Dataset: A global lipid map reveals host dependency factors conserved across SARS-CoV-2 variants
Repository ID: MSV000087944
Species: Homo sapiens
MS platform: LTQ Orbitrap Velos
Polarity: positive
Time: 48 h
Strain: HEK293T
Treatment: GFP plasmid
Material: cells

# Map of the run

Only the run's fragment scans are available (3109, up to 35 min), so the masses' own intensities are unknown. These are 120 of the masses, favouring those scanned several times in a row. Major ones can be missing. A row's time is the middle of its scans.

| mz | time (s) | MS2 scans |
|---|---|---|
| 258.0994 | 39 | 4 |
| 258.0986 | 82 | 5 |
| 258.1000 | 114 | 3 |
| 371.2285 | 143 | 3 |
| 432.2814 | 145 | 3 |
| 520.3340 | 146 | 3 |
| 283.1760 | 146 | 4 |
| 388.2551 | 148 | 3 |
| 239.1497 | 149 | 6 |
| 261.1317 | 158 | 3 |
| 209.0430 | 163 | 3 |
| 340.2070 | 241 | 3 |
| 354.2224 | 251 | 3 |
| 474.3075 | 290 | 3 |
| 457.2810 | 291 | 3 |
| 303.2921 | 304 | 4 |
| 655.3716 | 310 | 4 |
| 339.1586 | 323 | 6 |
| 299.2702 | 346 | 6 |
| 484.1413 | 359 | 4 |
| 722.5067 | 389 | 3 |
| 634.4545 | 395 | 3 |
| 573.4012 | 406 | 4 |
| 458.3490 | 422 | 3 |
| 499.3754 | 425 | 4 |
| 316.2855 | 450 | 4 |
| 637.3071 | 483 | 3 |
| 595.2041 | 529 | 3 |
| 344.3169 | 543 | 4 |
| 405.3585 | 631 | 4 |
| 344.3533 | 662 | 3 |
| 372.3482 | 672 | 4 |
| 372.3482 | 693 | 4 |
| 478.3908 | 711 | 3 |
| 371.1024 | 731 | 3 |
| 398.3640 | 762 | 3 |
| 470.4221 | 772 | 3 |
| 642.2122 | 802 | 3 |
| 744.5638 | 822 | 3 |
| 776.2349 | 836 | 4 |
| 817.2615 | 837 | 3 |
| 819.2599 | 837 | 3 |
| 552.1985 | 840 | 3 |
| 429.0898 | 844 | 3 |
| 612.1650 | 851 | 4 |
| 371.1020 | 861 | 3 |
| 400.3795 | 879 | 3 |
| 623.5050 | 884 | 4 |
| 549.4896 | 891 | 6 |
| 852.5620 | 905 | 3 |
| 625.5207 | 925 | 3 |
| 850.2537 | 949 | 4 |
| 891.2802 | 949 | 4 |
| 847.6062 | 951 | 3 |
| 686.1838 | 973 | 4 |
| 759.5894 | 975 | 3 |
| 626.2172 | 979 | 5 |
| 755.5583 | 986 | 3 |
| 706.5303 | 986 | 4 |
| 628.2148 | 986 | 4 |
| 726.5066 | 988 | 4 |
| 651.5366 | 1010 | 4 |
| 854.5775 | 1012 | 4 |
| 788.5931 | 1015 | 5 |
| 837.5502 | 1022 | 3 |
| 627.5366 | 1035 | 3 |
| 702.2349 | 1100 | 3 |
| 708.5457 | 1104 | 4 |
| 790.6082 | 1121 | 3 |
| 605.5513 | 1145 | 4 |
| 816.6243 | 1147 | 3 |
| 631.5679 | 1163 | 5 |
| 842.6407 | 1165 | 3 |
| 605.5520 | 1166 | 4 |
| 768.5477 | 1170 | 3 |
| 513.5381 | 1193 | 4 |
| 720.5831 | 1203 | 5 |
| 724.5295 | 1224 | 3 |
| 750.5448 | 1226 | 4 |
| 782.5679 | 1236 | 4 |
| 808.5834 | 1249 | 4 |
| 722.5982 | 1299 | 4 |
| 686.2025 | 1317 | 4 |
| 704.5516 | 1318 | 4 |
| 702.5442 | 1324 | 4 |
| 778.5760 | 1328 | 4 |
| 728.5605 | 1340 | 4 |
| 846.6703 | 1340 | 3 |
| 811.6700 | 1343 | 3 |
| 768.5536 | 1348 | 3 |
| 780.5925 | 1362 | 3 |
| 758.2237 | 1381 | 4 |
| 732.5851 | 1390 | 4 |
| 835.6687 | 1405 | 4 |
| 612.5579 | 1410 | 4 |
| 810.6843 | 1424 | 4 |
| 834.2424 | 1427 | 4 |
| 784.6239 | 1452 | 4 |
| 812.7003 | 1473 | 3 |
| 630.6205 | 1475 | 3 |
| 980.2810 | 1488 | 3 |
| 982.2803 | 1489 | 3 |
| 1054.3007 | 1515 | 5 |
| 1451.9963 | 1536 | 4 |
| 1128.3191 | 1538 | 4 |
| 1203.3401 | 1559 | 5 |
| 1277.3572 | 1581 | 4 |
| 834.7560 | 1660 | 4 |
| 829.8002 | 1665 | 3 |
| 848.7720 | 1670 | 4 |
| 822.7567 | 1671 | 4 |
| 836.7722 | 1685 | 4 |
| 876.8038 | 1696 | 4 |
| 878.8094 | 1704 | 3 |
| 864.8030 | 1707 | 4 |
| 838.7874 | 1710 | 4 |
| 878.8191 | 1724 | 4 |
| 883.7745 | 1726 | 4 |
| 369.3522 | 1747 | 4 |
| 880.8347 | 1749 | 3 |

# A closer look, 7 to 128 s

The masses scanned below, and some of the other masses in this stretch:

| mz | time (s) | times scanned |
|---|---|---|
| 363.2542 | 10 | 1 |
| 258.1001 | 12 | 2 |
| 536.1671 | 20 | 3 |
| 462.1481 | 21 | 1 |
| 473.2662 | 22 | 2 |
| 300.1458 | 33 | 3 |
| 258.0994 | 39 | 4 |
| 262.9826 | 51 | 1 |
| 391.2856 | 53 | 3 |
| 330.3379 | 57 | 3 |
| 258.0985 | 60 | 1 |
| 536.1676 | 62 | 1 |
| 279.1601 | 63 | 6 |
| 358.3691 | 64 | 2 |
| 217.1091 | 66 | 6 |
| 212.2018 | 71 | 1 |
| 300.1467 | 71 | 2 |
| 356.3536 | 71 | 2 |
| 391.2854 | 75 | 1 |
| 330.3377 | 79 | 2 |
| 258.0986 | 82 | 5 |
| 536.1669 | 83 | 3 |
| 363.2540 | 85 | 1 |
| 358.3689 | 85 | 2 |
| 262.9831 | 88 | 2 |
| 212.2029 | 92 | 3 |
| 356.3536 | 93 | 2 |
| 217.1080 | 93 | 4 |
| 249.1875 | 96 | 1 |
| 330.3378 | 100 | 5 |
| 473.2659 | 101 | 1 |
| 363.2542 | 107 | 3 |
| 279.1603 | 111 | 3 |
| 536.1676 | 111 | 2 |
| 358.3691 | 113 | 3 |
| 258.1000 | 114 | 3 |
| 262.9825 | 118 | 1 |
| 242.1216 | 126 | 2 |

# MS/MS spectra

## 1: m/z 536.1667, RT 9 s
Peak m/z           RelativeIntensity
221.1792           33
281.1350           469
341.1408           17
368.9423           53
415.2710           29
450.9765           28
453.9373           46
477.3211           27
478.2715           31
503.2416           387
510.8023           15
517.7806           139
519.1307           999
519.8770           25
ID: Likely siloxane background ion. This scan alone may not settle the call.

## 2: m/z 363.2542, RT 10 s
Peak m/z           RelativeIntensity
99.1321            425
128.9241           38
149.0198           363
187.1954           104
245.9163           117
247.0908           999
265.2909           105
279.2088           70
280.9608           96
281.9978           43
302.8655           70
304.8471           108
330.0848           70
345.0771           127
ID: Ion formula probably C22H35O4+. This scan alone may not settle the call. Some main peaks are unassigned, so the spectrum may be mixed.

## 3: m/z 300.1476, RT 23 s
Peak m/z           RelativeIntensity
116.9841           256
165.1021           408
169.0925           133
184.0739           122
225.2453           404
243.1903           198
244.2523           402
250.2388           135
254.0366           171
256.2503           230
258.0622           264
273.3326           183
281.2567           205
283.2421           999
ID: Ion formula probably C14H23ClN3O2+. This scan alone may not settle the call. Some main peaks are unassigned, so the spectrum may be mixed.

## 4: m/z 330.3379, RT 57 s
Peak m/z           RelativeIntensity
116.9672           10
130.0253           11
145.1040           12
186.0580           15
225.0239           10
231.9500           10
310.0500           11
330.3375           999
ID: Ion formula probably C20H44NO2+.

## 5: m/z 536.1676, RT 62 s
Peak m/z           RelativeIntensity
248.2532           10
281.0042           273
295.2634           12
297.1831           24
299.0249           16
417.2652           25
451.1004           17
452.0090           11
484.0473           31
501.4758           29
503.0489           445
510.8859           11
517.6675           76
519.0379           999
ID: Likely siloxane background ion. This scan alone may not settle the call.

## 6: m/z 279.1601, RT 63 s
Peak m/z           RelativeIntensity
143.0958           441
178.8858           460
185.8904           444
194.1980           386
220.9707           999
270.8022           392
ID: Ion formula probably C16H23O4+. This scan alone may not settle the call.

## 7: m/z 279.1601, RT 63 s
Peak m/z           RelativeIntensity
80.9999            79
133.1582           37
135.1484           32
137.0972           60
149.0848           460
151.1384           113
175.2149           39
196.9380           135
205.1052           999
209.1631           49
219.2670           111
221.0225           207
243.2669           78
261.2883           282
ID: Ion formula probably C16H23O4+. This scan alone may not settle the call. Some main peaks are unassigned, so the spectrum may be mixed.

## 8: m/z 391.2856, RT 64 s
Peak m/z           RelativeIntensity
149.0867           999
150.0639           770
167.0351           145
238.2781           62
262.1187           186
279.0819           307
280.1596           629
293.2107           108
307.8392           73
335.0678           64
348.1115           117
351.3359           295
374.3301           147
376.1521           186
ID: Ion formula probably C24H39O4+. This scan alone may not settle the call. Some main peaks are unassigned, so the spectrum may be mixed.

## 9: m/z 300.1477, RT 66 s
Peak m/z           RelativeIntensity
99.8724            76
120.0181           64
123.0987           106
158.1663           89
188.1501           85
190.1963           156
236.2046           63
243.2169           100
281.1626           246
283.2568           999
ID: Ion formula probably C14H23ClN3O2+. Some main peaks are unassigned, so the spectrum may be mixed.

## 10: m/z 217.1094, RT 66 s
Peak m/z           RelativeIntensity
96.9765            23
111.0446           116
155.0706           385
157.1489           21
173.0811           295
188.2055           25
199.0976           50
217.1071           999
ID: Small ions: 111.0446 C6H7O2+.

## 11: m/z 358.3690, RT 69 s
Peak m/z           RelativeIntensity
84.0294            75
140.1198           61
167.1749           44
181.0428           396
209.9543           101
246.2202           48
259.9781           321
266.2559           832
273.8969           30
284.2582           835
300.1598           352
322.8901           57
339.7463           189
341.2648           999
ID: Ion formula probably C22H48NO2+. Some main peaks are unassigned, so the spectrum may be mixed.

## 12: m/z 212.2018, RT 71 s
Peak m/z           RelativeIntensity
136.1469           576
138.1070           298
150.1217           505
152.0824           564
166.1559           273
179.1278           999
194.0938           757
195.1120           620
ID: Ion formula probably C13H26NO+. This scan alone may not settle the call. Some main peaks are unassigned, so the spectrum may be mixed.

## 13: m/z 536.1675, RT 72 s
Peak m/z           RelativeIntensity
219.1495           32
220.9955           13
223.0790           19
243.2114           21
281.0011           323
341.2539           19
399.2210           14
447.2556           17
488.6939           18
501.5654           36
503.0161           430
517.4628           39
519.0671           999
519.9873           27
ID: Likely siloxane background ion. This scan alone may not settle the call.

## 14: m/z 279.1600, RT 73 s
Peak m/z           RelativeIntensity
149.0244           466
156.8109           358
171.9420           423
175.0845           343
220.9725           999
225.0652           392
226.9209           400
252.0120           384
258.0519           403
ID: Ion formula probably C16H23O4+.

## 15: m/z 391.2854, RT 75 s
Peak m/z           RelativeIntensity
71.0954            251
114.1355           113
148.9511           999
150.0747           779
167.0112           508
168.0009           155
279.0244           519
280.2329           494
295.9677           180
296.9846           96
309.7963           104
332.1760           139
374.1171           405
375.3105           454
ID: Ion formula probably C24H39O4+. This scan alone may not settle the call. Some main peaks are unassigned, so the spectrum may be mixed.

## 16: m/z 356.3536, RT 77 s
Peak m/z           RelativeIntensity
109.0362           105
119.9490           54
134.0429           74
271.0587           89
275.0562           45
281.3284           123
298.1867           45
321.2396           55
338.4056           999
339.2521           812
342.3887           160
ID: Ion formula probably C22H46NO2+. Some main peaks are unassigned, so the spectrum may be mixed.

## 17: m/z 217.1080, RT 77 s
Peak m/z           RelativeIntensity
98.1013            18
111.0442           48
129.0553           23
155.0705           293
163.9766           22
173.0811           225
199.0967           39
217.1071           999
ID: Best formula C10H16O5 as [M+H]+; not identified further.
Peak formulas, by exact mass:
  217.1071 C10H17O5+ precursor
  199.0967 C10H15O4+ loss of H2O
  173.0811 C8H13O4+ loss of C2H4O
  155.0705 C8H11O3+ loss of C2H6O2
  129.0553 C6H9O3+ loss of C4H8O2
  111.0442 C6H7O2+

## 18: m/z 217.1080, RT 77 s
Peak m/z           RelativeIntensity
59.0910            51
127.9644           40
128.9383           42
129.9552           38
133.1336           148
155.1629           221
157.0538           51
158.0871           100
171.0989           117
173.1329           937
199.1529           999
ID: Unknown.

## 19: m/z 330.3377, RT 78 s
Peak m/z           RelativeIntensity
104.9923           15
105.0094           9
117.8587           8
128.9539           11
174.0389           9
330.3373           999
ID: Ion formula probably C20H44NO2+.

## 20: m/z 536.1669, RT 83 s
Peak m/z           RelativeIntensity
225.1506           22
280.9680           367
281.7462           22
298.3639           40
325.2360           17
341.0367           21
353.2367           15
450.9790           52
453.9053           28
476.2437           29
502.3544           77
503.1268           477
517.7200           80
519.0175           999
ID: Likely siloxane background ion. This scan alone may not settle the call.

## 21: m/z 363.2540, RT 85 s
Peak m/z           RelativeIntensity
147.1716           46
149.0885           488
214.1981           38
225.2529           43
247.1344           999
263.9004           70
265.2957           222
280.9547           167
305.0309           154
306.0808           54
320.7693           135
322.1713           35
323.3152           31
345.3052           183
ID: Composition C22H35O4+; not identified further. Some main peaks are unassigned, so the spectrum may be mixed.

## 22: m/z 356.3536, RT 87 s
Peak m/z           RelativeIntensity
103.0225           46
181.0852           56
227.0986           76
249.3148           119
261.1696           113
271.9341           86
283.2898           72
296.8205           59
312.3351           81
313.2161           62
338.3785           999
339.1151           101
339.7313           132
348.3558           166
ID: Ion formula probably C22H46NO2+. Some main peaks are unassigned, so the spectrum may be mixed.

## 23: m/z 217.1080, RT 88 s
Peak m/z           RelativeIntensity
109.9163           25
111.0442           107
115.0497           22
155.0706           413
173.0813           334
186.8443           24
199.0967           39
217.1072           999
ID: Ranked ion formulas (unconfirmed): C10H17O5+, score 0.87. Top candidate: [M+H]+ of C10H16O5. Assuming C10H17O5+: assigned product ions: 199.0967 C10H15O4+, 173.0813 C8H13O4+, 155.0706 C8H11O3+, 111.0442 C6H7O2+.

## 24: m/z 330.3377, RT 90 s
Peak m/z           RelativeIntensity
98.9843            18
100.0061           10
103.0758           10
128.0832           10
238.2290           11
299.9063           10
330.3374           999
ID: Ion formula probably C20H44NO2+. This scan alone may not settle the call.

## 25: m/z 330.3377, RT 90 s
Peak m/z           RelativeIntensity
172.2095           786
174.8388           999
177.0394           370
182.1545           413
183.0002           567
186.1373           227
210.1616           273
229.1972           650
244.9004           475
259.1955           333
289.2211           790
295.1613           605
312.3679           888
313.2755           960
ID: Ion formula probably C20H44NO2+. Some main peaks are unassigned, so the spectrum may be mixed.

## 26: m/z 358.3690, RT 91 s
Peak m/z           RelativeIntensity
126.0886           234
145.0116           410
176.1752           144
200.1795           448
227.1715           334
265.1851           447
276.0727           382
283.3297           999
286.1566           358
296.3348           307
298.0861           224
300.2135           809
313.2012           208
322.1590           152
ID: Ion formula probably C22H48NO2+. Some main peaks are unassigned, so the spectrum may be mixed.

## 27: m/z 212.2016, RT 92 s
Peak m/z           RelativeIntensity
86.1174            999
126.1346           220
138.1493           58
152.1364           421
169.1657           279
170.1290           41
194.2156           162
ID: Ion formula probably C13H26NO+. Some main peaks are unassigned, so the spectrum may be mixed.

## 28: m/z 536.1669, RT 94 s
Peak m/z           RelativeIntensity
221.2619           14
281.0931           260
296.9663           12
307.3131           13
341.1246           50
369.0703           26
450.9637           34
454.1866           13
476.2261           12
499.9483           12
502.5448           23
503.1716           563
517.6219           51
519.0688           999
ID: Likely siloxane background ion. This scan alone may not settle the call.

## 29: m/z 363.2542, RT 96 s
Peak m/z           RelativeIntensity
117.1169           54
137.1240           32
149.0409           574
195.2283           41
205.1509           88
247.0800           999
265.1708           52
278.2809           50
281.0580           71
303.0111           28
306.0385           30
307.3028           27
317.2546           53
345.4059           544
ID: Ion formula probably C22H35O4+. This scan alone may not settle the call. Some main peaks are unassigned, so the spectrum may be mixed.

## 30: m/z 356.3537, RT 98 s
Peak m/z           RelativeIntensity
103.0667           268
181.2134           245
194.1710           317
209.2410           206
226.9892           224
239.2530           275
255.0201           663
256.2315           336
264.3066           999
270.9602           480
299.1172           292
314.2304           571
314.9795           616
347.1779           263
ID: Ion formula probably C22H46NO2+. This scan alone may not settle the call. Some main peaks are unassigned, so the spectrum may be mixed.

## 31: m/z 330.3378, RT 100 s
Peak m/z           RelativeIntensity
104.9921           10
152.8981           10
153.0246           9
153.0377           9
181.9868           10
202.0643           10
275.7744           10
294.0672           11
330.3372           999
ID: Ion formula probably C20H44NO2+.

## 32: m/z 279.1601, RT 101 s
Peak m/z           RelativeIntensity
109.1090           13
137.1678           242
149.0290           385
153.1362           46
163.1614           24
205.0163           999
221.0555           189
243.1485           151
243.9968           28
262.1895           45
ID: Ion formula probably C16H23O4+. This scan alone may not settle the call. Some main peaks are unassigned, so the spectrum may be mixed.

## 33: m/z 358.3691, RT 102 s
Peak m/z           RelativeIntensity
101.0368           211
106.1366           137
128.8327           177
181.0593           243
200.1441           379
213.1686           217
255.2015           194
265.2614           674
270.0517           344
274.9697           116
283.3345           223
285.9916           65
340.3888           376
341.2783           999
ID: Ion formula probably C22H48NO2+. Some main peaks are unassigned, so the spectrum may be mixed.

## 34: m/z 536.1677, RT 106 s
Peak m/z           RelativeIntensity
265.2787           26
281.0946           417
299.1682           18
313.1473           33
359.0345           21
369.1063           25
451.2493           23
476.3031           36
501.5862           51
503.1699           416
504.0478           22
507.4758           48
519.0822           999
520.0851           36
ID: Likely siloxane background ion. This scan alone may not settle the call.

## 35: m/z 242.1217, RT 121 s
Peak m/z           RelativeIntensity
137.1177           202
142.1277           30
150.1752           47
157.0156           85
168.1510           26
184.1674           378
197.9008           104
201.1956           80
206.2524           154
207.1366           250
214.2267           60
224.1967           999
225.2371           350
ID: Ion formula probably C12H20NO2S+. This scan alone may not settle the call. Some main peaks are unassigned, so the spectrum may be mixed.

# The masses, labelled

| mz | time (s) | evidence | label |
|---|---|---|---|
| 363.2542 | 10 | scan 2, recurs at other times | tentatively C22H35O4+ (the spectrum may be mixed) (perhaps background, or a peak's tail) |
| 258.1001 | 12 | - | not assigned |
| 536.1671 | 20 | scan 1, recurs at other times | probably a siloxane background ion (perhaps background, or a peak's tail) |
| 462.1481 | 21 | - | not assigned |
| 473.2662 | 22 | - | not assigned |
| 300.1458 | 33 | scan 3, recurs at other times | tentatively C14H23ClN3O2+ (the spectrum may be mixed) (perhaps background, or a peak's tail) |
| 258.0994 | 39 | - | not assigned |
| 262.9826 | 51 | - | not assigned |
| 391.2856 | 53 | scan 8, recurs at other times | tentatively C24H39O4+ (the spectrum may be mixed) (perhaps background, or a peak's tail) |
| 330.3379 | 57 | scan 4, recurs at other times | tentatively C20H44NO2+ (perhaps background, or a peak's tail) |
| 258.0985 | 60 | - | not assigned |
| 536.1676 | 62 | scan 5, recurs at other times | probably a siloxane background ion (perhaps background, or a peak's tail) |
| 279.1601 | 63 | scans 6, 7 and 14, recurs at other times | tentatively C16H23O4+ (perhaps background, or a peak's tail) |
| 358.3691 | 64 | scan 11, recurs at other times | tentatively C22H48NO2+ (the spectrum may be mixed) (perhaps background, or a peak's tail) |
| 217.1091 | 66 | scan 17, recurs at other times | probably C10H16O5 [M+H]+ (perhaps background, or a peak's tail) |
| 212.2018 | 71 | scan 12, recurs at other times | tentatively C13H26NO+ (the spectrum may be mixed) (perhaps background, or a peak's tail) |
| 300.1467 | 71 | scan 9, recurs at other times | tentatively C14H23ClN3O2+ (the spectrum may be mixed) (perhaps background, or a peak's tail) |
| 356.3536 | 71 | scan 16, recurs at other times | tentatively C22H46NO2+ (the spectrum may be mixed) (perhaps background, or a peak's tail) |
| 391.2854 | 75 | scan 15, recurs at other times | tentatively C24H39O4+ (the spectrum may be mixed) (perhaps background, or a peak's tail) |
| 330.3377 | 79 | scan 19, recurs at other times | tentatively C20H44NO2+ (perhaps background, or a peak's tail) |
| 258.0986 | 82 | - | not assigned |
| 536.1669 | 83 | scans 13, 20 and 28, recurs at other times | probably a siloxane background ion (perhaps background, or a peak's tail) |
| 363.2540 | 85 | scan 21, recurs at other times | probably C22H35O4+ (the spectrum may be mixed) (perhaps background, or a peak's tail) |
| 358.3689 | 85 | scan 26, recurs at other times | tentatively C22H48NO2+ (the spectrum may be mixed) (perhaps background, or a peak's tail) |
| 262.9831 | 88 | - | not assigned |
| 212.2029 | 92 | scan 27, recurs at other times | tentatively C13H26NO+ (the spectrum may be mixed) (perhaps background, or a peak's tail) |
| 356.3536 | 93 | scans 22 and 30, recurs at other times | tentatively C22H46NO2+ (the spectrum may be mixed) (perhaps background, or a peak's tail) |
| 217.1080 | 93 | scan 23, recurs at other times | not assigned (perhaps background, or a peak's tail) |
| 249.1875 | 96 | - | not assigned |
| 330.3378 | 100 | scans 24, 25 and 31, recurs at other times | tentatively C20H44NO2+ (perhaps background, or a peak's tail) |
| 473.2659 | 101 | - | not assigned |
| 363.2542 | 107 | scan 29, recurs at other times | tentatively C22H35O4+ (the spectrum may be mixed) (perhaps background, or a peak's tail) |
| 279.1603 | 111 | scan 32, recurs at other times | tentatively C16H23O4+ (the spectrum may be mixed) (perhaps background, or a peak's tail) |
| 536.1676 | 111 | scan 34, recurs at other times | probably a siloxane background ion (perhaps background, or a peak's tail) |
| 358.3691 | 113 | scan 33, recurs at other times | tentatively C22H48NO2+ (the spectrum may be mixed) (perhaps background, or a peak's tail) |
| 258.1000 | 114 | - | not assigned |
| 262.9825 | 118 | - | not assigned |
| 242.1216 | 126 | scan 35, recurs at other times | tentatively C12H20NO2S+ (the spectrum may be mixed) (perhaps background, or a peak's tail) |